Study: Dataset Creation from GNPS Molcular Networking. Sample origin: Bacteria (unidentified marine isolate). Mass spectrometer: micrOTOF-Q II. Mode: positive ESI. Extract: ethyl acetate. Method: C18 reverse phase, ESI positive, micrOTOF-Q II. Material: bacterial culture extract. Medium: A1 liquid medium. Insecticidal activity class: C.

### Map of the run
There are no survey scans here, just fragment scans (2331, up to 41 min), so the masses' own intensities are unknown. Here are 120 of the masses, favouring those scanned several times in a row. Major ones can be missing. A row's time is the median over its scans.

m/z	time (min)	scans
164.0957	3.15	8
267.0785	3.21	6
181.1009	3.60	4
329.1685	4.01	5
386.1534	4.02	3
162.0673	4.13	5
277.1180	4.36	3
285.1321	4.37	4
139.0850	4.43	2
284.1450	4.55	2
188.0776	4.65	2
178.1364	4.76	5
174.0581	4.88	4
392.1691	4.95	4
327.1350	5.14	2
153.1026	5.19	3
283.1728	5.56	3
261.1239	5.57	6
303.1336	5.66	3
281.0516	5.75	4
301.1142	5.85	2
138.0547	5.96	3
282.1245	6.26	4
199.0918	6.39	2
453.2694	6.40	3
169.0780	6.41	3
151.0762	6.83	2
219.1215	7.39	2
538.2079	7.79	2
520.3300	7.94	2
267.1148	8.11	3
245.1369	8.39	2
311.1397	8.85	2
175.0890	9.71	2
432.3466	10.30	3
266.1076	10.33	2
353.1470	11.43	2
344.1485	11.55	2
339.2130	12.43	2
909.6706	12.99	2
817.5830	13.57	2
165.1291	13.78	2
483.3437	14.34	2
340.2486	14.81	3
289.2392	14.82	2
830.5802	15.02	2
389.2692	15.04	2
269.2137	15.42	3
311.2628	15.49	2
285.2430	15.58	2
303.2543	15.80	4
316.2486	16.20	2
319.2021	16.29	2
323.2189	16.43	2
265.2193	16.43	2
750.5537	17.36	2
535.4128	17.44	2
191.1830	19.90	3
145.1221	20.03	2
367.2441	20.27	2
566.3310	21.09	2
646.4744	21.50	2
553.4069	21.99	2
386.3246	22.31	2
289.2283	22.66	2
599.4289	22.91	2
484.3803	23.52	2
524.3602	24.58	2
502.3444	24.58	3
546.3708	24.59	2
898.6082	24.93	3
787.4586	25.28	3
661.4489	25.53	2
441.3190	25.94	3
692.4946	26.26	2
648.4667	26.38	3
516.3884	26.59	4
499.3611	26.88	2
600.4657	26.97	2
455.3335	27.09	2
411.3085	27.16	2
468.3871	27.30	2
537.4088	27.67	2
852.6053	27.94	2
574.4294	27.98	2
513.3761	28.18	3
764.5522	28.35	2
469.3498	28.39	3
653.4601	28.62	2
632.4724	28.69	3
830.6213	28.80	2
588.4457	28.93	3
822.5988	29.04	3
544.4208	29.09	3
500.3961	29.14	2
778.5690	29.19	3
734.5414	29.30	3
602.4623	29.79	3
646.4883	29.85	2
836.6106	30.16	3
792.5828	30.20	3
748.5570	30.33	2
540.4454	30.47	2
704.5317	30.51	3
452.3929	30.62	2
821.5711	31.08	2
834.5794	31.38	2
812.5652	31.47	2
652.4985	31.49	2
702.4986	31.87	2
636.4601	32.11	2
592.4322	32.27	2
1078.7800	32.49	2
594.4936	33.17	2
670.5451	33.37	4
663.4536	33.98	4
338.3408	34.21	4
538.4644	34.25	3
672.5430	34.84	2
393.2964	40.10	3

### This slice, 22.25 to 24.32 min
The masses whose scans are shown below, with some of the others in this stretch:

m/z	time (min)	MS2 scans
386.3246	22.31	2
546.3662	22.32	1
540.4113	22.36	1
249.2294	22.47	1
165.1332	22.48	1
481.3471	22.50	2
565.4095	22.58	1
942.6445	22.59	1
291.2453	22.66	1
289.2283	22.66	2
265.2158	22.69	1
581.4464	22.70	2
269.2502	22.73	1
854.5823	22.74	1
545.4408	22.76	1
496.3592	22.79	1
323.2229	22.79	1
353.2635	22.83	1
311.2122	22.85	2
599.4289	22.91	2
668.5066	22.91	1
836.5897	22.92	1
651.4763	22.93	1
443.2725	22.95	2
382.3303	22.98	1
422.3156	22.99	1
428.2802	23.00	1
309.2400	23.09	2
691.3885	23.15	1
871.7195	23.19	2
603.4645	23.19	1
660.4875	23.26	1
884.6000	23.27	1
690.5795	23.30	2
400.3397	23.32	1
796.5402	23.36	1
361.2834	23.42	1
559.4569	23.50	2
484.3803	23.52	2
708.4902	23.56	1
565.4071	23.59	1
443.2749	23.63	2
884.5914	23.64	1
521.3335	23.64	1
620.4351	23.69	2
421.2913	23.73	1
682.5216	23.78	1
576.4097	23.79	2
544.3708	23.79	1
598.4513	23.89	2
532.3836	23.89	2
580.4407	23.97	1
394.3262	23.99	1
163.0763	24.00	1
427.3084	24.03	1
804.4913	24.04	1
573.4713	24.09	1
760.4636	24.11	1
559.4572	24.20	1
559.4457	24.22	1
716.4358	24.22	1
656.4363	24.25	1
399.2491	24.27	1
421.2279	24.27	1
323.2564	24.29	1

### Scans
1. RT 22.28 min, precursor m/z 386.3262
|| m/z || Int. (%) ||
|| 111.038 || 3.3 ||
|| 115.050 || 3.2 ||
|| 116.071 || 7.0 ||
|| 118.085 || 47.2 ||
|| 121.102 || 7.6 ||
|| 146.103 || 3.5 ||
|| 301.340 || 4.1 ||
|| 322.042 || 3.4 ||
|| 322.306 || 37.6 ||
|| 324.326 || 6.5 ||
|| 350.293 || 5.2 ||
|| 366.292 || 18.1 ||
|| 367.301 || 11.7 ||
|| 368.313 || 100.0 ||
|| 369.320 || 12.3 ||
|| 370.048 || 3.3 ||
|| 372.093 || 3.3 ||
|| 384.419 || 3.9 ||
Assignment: Composition C22H44NO4+; not identified further.
Peak assignments: 368.313 C22H42NO3+ (H2O lost); 324.326 C21H42NO+ (CH2O3 lost); 322.306 C21H40NO+ (CH2O2 + H2O lost); 121.102 C9H13+; 118.085 C5H12NO2+; 116.071 C5H10NO2+

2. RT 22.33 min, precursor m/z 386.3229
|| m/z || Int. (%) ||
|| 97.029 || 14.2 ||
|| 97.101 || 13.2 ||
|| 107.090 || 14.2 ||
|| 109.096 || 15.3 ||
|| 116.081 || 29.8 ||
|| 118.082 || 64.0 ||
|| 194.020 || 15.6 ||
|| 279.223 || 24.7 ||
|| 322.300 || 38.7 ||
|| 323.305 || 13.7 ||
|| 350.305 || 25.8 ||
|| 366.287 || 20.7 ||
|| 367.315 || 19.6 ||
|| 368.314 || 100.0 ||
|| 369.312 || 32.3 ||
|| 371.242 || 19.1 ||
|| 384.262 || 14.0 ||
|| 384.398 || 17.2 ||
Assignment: Composition C22H44NO4+; not identified further. This scan alone may not settle the call.

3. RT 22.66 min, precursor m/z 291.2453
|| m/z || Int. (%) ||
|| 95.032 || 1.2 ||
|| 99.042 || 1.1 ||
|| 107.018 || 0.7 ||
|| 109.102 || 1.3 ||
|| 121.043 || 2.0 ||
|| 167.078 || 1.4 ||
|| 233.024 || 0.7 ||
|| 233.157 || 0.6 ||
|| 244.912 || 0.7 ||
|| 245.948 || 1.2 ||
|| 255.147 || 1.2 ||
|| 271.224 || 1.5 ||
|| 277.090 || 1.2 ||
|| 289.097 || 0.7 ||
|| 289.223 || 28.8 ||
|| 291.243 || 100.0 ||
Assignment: Ranked ion formulas (unconfirmed): C18H31N2O+ 0.09.

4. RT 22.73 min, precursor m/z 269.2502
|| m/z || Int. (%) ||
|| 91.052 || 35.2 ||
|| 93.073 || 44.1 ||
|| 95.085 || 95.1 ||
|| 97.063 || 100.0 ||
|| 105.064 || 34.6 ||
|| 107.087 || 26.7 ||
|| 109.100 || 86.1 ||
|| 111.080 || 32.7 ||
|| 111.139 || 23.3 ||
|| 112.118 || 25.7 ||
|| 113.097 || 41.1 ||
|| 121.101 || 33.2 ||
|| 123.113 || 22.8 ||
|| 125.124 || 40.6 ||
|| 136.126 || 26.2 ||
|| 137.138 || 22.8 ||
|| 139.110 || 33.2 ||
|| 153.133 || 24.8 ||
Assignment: Ranked ion formulas (unconfirmed): C17H33O2+ 0.32.

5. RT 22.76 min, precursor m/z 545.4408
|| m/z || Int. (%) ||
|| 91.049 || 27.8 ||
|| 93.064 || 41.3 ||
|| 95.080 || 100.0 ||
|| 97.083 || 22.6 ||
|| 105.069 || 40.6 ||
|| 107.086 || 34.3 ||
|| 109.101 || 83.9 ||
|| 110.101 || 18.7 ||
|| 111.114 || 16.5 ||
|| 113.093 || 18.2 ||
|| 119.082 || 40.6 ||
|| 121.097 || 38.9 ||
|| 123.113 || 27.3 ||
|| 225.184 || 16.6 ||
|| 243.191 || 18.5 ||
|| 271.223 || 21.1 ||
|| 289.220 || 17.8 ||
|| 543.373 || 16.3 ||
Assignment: Low-mass fragments fit 107.086 C8H11+.

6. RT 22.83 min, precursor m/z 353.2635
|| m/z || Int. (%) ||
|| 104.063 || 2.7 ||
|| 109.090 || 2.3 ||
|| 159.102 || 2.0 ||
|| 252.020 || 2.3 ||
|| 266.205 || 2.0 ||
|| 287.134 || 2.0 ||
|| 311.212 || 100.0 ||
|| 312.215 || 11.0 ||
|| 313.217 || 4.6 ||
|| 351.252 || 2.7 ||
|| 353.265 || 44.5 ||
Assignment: Losses from the precursor: C3H6 to 311.212. Ranked ion formulas (unconfirmed): C20H37N2OS+ 0.12.

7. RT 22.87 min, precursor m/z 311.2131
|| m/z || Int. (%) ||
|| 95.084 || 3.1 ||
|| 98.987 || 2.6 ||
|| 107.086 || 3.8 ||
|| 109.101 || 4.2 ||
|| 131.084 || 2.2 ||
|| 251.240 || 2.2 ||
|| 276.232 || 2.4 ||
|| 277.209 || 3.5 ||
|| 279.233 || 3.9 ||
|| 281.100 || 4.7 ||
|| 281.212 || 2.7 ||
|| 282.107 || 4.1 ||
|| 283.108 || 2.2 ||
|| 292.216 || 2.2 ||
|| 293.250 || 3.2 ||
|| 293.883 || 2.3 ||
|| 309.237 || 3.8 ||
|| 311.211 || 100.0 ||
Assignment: Low-mass fragments fit 109.101 C8H13+, 107.086 C8H11+.

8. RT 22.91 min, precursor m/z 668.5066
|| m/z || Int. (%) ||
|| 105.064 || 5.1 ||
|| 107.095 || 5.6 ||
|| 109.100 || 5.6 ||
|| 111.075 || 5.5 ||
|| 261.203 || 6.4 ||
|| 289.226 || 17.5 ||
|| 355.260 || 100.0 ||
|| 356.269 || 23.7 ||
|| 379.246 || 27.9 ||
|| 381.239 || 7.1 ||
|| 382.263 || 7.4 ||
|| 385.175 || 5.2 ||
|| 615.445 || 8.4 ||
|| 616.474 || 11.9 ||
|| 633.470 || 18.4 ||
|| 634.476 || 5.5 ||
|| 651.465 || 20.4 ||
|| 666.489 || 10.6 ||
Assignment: Losses from the precursor: H2O + NH3 to 633.470. Low-mass fragments fit 105.064 C3H9N2O2+.

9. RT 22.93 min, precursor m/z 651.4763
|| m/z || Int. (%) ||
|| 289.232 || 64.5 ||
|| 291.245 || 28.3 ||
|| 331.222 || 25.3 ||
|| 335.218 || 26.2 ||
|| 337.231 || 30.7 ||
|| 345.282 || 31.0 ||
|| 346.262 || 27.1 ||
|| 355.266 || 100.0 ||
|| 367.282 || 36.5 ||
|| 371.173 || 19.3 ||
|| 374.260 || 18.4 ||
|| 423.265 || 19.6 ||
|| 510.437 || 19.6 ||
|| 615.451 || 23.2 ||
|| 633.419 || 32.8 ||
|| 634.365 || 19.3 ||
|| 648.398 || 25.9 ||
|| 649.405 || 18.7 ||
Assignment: Losses from the precursor: 2 H2O to 615.451.

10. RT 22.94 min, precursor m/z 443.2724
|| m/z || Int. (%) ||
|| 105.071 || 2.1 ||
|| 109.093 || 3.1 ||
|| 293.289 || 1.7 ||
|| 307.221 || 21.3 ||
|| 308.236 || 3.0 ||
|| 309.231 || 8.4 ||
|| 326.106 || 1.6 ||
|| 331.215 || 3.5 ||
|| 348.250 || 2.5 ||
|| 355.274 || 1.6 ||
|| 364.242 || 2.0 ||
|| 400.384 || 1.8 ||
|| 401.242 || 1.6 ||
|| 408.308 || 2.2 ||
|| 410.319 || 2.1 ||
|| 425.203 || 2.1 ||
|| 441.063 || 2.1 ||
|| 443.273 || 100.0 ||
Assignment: Unknown.

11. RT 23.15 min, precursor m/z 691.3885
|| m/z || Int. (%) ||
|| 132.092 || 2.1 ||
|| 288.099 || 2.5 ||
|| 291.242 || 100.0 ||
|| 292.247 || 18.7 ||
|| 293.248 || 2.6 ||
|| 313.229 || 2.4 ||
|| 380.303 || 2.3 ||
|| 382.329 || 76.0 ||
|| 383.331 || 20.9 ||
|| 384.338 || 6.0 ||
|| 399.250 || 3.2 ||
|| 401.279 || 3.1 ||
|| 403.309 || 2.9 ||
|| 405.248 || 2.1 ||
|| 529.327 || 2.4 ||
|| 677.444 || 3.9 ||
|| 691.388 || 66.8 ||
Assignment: Best ion formula, uncertain: C32H60NaO14+. Another ion of the same compound would help confirm this.

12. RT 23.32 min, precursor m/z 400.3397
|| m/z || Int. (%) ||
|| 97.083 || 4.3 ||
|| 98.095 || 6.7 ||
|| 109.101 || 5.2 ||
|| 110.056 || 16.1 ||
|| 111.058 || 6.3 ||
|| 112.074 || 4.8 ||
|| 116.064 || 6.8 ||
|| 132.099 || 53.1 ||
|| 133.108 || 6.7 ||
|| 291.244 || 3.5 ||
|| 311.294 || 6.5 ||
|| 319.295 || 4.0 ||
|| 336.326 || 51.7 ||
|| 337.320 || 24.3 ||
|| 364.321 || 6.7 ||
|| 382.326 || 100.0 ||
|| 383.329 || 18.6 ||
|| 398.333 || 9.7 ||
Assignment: Best ion formula, uncertain: C23H46NO4+.
Peak assignments: 382.326 C23H44NO3+ (H2O lost); 364.321 C23H42NO2+ (2 H2O lost); 336.326 C22H42NO+ (CH2O2 + H2O lost); 319.295 C22H39O+; 311.294 C20H39O2+ (C3H7NO2 lost); 132.099 C6H14NO2+; 112.074 C6H10NO+; 109.101 C8H13+; 98.095 C6H12N+

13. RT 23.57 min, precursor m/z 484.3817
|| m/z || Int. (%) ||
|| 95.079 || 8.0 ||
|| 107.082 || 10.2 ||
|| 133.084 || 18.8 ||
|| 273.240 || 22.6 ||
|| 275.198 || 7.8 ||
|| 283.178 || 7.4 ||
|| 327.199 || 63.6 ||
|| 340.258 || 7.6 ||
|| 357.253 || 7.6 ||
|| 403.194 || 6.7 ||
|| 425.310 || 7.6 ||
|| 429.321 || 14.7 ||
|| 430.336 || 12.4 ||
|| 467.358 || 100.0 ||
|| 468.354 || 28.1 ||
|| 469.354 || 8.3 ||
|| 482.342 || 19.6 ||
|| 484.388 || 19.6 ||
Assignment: Best ion formula, uncertain: C24H54NO8+. This scan alone may not settle the call.
Peak assignments: 484.388 precursor; 468.354 C23H50NO8+ (CH4 lost); 467.358 C24H51O8+ (NH3 lost); 425.310 C21H45O8+ (C3H9N lost); 327.199 C14H31O8+ (C10H23N lost); 133.084 C6H13O3+

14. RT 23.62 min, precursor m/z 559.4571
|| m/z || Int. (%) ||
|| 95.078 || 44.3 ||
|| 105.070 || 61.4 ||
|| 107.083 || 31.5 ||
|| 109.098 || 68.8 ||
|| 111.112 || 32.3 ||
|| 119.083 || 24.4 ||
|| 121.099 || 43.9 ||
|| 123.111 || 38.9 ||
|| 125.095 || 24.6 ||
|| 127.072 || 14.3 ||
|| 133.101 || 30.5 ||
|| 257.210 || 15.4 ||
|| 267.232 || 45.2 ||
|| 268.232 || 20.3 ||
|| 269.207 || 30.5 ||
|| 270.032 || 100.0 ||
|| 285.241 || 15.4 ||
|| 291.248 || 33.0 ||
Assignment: Best ion formula, uncertain: C32H63O7+.

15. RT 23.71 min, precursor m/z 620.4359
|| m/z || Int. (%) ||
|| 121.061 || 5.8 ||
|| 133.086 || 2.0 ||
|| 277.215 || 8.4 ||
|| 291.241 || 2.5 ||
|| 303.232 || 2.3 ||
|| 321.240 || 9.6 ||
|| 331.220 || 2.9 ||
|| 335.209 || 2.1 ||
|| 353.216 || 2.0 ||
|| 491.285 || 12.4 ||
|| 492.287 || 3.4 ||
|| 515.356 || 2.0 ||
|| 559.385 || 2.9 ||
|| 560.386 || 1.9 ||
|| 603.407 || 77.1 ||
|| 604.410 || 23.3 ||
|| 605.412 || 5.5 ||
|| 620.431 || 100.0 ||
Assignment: [M+NH4]+ of C32H58O10; best candidate, uncertain: Igepal CA, CC(C)(C)CC(C)(C)c1ccc(OCCOCCOCCOCCOCCOCCOCCOCCOCCO)cc1.
Ranked candidates for C32H58O10 [M+NH4]+: Igepal CA, CC(C)(C)CC(C)(C)c1ccc(OCCOCCOCCOCCOCCOCCOCCOCCOCCO)cc1 51%; other 49%
Peak assignments: 620.431 precursor; 603.407 C32H59O10+ (NH3 lost); 491.285 C24H43O10+ (C8H19N lost); 321.240 C20H33O3+; 277.215 C18H29O2+

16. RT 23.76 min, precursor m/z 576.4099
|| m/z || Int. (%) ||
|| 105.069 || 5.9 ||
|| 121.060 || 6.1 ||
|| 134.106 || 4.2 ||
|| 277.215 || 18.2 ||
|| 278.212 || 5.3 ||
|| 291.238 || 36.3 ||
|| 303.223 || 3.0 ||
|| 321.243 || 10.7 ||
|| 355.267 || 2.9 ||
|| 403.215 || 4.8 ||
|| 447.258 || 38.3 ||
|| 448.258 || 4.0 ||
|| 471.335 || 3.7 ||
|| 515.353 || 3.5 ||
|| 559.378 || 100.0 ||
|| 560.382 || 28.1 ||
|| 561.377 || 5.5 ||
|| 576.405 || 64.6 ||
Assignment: Best ion formula, uncertain: C30H58NO9+.
Peak assignments: 576.405 precursor; 559.378 C30H55O9+ (NH3 lost); 447.258 C22H39O9+ (C8H19N lost); 278.212 C17H28NO2+; 277.215 C18H29O2+; 105.069 C8H9+

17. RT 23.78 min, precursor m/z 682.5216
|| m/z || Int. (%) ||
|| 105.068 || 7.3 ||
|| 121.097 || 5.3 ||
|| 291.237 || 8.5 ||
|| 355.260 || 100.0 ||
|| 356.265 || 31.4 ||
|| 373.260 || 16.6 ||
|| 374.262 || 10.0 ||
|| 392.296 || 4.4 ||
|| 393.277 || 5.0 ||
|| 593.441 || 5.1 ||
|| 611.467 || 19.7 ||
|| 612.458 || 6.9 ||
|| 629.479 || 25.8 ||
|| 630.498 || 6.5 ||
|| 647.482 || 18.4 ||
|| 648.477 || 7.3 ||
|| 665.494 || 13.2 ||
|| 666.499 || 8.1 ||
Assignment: Losses from the precursor: NH3 to 665.494, H2O + NH3 to 647.482.

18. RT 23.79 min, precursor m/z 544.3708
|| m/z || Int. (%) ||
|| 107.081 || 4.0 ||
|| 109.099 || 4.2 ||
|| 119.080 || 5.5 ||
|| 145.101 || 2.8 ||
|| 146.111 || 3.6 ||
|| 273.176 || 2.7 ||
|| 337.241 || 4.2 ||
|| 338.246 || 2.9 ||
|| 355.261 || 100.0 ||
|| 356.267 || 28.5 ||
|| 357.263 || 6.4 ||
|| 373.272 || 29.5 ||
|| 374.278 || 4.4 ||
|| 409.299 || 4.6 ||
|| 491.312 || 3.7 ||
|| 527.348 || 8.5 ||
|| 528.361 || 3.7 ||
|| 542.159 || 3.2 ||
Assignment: Likely formula C32H46O6 ([M+NH4]+, ion C32H50NO6+). Class: Steroids and steroid derivatives.
Peak assignments: 373.272 C24H37O3+ (C8H13NO3 lost); 355.261 C24H35O2+ (C8H15NO4 lost); 109.099 C8H13+

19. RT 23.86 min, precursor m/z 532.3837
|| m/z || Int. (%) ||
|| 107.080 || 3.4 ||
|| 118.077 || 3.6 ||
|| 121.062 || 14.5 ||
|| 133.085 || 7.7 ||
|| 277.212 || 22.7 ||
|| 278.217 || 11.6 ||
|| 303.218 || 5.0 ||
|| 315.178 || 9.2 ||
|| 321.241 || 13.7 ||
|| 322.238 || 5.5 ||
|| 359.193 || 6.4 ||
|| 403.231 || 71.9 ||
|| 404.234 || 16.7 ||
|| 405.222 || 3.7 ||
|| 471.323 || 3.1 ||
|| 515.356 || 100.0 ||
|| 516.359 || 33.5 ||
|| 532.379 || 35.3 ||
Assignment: [M+NH4]+ of C28H50O8; best candidate, uncertain: CC(C)(C)CC(C)(C)c1ccc(OCCOCCOCCOCCOCCOCCOCCO)cc1. Class: Benzene and substituted derivatives.
Ranked candidates for C28H50O8 [M+NH4]+: CC(C)(C)CC(C)(C)c1ccc(OCCOCCOCCOCCOCCOCCOCCO)cc1 62%; CCCCCC(C)(C)c1ccc(OCCOCCOCCOCCOCCOCCOCCO)cc1 3%; other 35%
Peak assignments: 532.379 precursor; 515.356 C28H51O8+ (NH3 lost); 403.231 C20H35O8+ (C8H19N lost); 315.178 C16H27O6+; 303.218 C16H31O5+; 277.212 C18H29O2+

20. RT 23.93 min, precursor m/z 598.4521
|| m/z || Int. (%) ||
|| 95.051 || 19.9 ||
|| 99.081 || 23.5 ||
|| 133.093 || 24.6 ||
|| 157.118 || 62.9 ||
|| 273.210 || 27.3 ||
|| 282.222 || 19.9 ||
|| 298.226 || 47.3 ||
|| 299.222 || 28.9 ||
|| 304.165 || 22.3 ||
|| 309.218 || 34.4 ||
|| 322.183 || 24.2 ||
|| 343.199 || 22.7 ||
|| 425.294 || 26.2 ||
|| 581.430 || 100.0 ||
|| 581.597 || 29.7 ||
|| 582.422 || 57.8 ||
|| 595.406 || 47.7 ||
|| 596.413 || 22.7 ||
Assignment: Low-mass fragments fit 95.051 C6H7O+.

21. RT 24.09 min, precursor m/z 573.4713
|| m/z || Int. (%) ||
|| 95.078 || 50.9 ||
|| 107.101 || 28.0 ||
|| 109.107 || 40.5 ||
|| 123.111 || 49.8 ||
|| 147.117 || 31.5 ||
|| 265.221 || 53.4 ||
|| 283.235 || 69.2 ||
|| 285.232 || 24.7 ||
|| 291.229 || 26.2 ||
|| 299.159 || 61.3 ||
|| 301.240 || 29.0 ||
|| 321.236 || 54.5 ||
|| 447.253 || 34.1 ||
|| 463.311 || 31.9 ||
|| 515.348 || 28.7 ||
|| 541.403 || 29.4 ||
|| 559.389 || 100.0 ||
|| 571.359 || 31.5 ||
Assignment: No annotation.

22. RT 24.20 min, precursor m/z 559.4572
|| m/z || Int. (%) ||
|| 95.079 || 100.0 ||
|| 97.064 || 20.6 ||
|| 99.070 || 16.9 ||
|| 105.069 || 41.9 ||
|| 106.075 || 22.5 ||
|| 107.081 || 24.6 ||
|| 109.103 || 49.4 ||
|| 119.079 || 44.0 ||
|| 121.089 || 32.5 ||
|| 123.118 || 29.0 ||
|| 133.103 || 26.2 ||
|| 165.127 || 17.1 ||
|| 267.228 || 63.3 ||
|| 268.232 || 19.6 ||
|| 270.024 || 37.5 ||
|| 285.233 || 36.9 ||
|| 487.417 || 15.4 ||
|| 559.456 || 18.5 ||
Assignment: Low-mass fragments fit 123.118 C9H15+, 119.079 C4H11N2O2+.

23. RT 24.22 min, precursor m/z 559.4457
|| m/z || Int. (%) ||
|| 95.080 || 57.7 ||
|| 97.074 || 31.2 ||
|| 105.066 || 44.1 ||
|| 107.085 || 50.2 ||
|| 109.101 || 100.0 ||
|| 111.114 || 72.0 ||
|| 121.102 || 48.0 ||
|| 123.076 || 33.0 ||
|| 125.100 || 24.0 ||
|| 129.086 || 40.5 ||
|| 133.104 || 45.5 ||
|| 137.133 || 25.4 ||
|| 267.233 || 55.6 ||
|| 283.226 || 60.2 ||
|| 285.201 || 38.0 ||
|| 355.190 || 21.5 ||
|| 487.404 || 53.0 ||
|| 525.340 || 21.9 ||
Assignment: Low-mass fragments fit 137.133 C10H17+, 121.102 C9H13+, 109.101 C8H13+.

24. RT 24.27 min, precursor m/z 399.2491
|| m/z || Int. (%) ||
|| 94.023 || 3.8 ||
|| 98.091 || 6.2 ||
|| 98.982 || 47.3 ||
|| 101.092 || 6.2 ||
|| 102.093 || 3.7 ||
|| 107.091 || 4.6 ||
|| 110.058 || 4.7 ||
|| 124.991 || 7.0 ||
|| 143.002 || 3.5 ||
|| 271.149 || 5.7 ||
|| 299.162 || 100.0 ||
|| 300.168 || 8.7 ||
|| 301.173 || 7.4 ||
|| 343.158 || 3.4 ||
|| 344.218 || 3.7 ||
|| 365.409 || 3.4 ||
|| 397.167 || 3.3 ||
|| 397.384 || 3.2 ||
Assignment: [M+H]+ of C18H39O7P; best candidate, uncertain: Tri(butoxyethyl)phosphate, CCCCOCCOP(=O)(OCCOCCCC)OCCOCCCC.
Ranked candidates for C18H39O7P [M+H]+: Tri(butoxyethyl)phosphate, CCCCOCCOP(=O)(OCCOCCCC)OCCOCCCC 57%; other 43%
Peak assignments: 301.173 C12H30O6P+ (C6H10O lost); 299.162 C12H28O6P+ (C6H12O lost); 98.982 H4O4P+

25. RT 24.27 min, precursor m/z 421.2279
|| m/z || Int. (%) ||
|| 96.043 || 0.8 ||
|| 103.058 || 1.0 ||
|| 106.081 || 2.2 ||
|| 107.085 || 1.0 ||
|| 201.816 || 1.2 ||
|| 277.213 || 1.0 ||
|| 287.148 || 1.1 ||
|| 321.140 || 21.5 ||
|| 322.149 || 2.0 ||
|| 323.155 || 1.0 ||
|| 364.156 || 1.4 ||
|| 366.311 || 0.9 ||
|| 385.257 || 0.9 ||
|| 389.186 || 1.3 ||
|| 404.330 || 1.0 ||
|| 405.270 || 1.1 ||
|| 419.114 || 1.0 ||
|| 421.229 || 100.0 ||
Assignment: Comes out with scan 24, and the two masses fit one molecule, C18H39O7P, as [M+H]+ there and [M+Na]+ here. Likely Tri(butoxyethyl)phosphate, CCCCOCCOP(=O)(OCCOCCCC)OCCOCCCC or a close isomer (C18H39O7P, [M+Na]+). Class: Organic phosphoric acids and derivatives. Another ion of the same compound would help confirm this.
Peak assignments: 421.229 precursor; 321.140 C12H27NaO6P+ (C6H12O lost)

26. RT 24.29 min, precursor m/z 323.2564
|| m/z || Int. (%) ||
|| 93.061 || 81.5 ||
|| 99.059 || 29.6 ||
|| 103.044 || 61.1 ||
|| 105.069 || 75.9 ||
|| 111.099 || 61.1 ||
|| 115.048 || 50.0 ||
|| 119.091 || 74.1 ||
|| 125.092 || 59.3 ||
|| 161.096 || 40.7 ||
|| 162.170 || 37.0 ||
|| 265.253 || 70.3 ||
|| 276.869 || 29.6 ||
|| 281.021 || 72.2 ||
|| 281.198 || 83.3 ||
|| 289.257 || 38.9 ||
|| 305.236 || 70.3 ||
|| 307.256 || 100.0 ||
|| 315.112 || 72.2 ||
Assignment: Low-mass fragments fit 162.170 C6H20N5+, 115.048 C4H7N2O2+.

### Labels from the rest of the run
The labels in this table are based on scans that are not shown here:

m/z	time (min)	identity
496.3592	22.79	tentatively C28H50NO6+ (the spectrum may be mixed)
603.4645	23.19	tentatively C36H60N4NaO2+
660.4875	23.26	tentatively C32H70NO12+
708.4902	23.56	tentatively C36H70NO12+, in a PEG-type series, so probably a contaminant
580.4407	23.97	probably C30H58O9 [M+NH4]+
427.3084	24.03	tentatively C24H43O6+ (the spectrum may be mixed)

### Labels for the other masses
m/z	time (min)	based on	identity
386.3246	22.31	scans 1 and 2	C22H44NO4+
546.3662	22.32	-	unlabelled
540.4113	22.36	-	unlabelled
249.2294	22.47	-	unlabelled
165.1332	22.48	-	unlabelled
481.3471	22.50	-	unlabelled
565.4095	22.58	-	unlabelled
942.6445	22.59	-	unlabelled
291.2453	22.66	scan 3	unlabelled
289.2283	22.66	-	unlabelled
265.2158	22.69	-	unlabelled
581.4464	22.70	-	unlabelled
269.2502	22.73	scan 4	unlabelled
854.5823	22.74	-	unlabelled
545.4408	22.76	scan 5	unlabelled
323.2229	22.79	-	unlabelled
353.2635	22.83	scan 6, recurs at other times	unlabelled (perhaps background, or a peak's tail)
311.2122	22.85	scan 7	unlabelled
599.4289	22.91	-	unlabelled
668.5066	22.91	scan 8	unlabelled
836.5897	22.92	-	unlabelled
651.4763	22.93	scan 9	unlabelled
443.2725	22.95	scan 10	unlabelled
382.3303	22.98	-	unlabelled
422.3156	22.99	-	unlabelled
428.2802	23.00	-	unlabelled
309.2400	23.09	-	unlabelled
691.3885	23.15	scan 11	tentatively C32H60NaO14+
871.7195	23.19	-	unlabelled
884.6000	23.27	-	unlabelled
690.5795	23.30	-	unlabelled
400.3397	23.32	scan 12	tentatively C23H46NO4+
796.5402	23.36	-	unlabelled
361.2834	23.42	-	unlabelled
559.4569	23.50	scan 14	tentatively C32H63O7+
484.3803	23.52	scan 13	tentatively C24H54NO8+
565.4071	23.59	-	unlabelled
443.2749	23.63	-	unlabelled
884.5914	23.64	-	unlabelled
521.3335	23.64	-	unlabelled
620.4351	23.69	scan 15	tentatively Igepal CA, C32H58O10 [M+NH4]+, usually a lab contaminant
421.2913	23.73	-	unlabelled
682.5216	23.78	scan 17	unlabelled
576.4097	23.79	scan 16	tentatively C30H58NO9+, in a PEG-type series, so probably a contaminant
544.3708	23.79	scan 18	probably C32H46O6 [M+NH4]+
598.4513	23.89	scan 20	unlabelled
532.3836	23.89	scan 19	tentatively CC(C)(C)CC(C)(C)c1ccc(OCCOCCOCCOCCOCCOCCOCCO)cc1, C28H50O8 [M+NH4]+, usually a lab contaminant
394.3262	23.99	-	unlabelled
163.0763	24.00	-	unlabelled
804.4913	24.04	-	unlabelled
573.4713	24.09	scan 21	unlabelled
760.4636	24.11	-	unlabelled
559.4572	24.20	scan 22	unlabelled
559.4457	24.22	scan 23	unlabelled
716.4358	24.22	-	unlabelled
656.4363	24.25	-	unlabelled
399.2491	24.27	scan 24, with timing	probably [M+H]+ of the molecule that gives 421.2279 (likely Tri(butoxyethyl)phosphate or an isomer), usually a lab contaminant
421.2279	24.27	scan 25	likely Tri(butoxyethyl)phosphate or an isomer, C18H39O7P [M+Na]+, usually a lab contaminant
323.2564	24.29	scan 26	unlabelled

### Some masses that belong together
- At 24.27 min, 2 masses probably come from one molecule, likely Tri(butoxyethyl)phosphate or an isomer (C18H39O7P), usually a lab contaminant: 421.2279 [M+Na]+ and 399.2491 [M+H]+.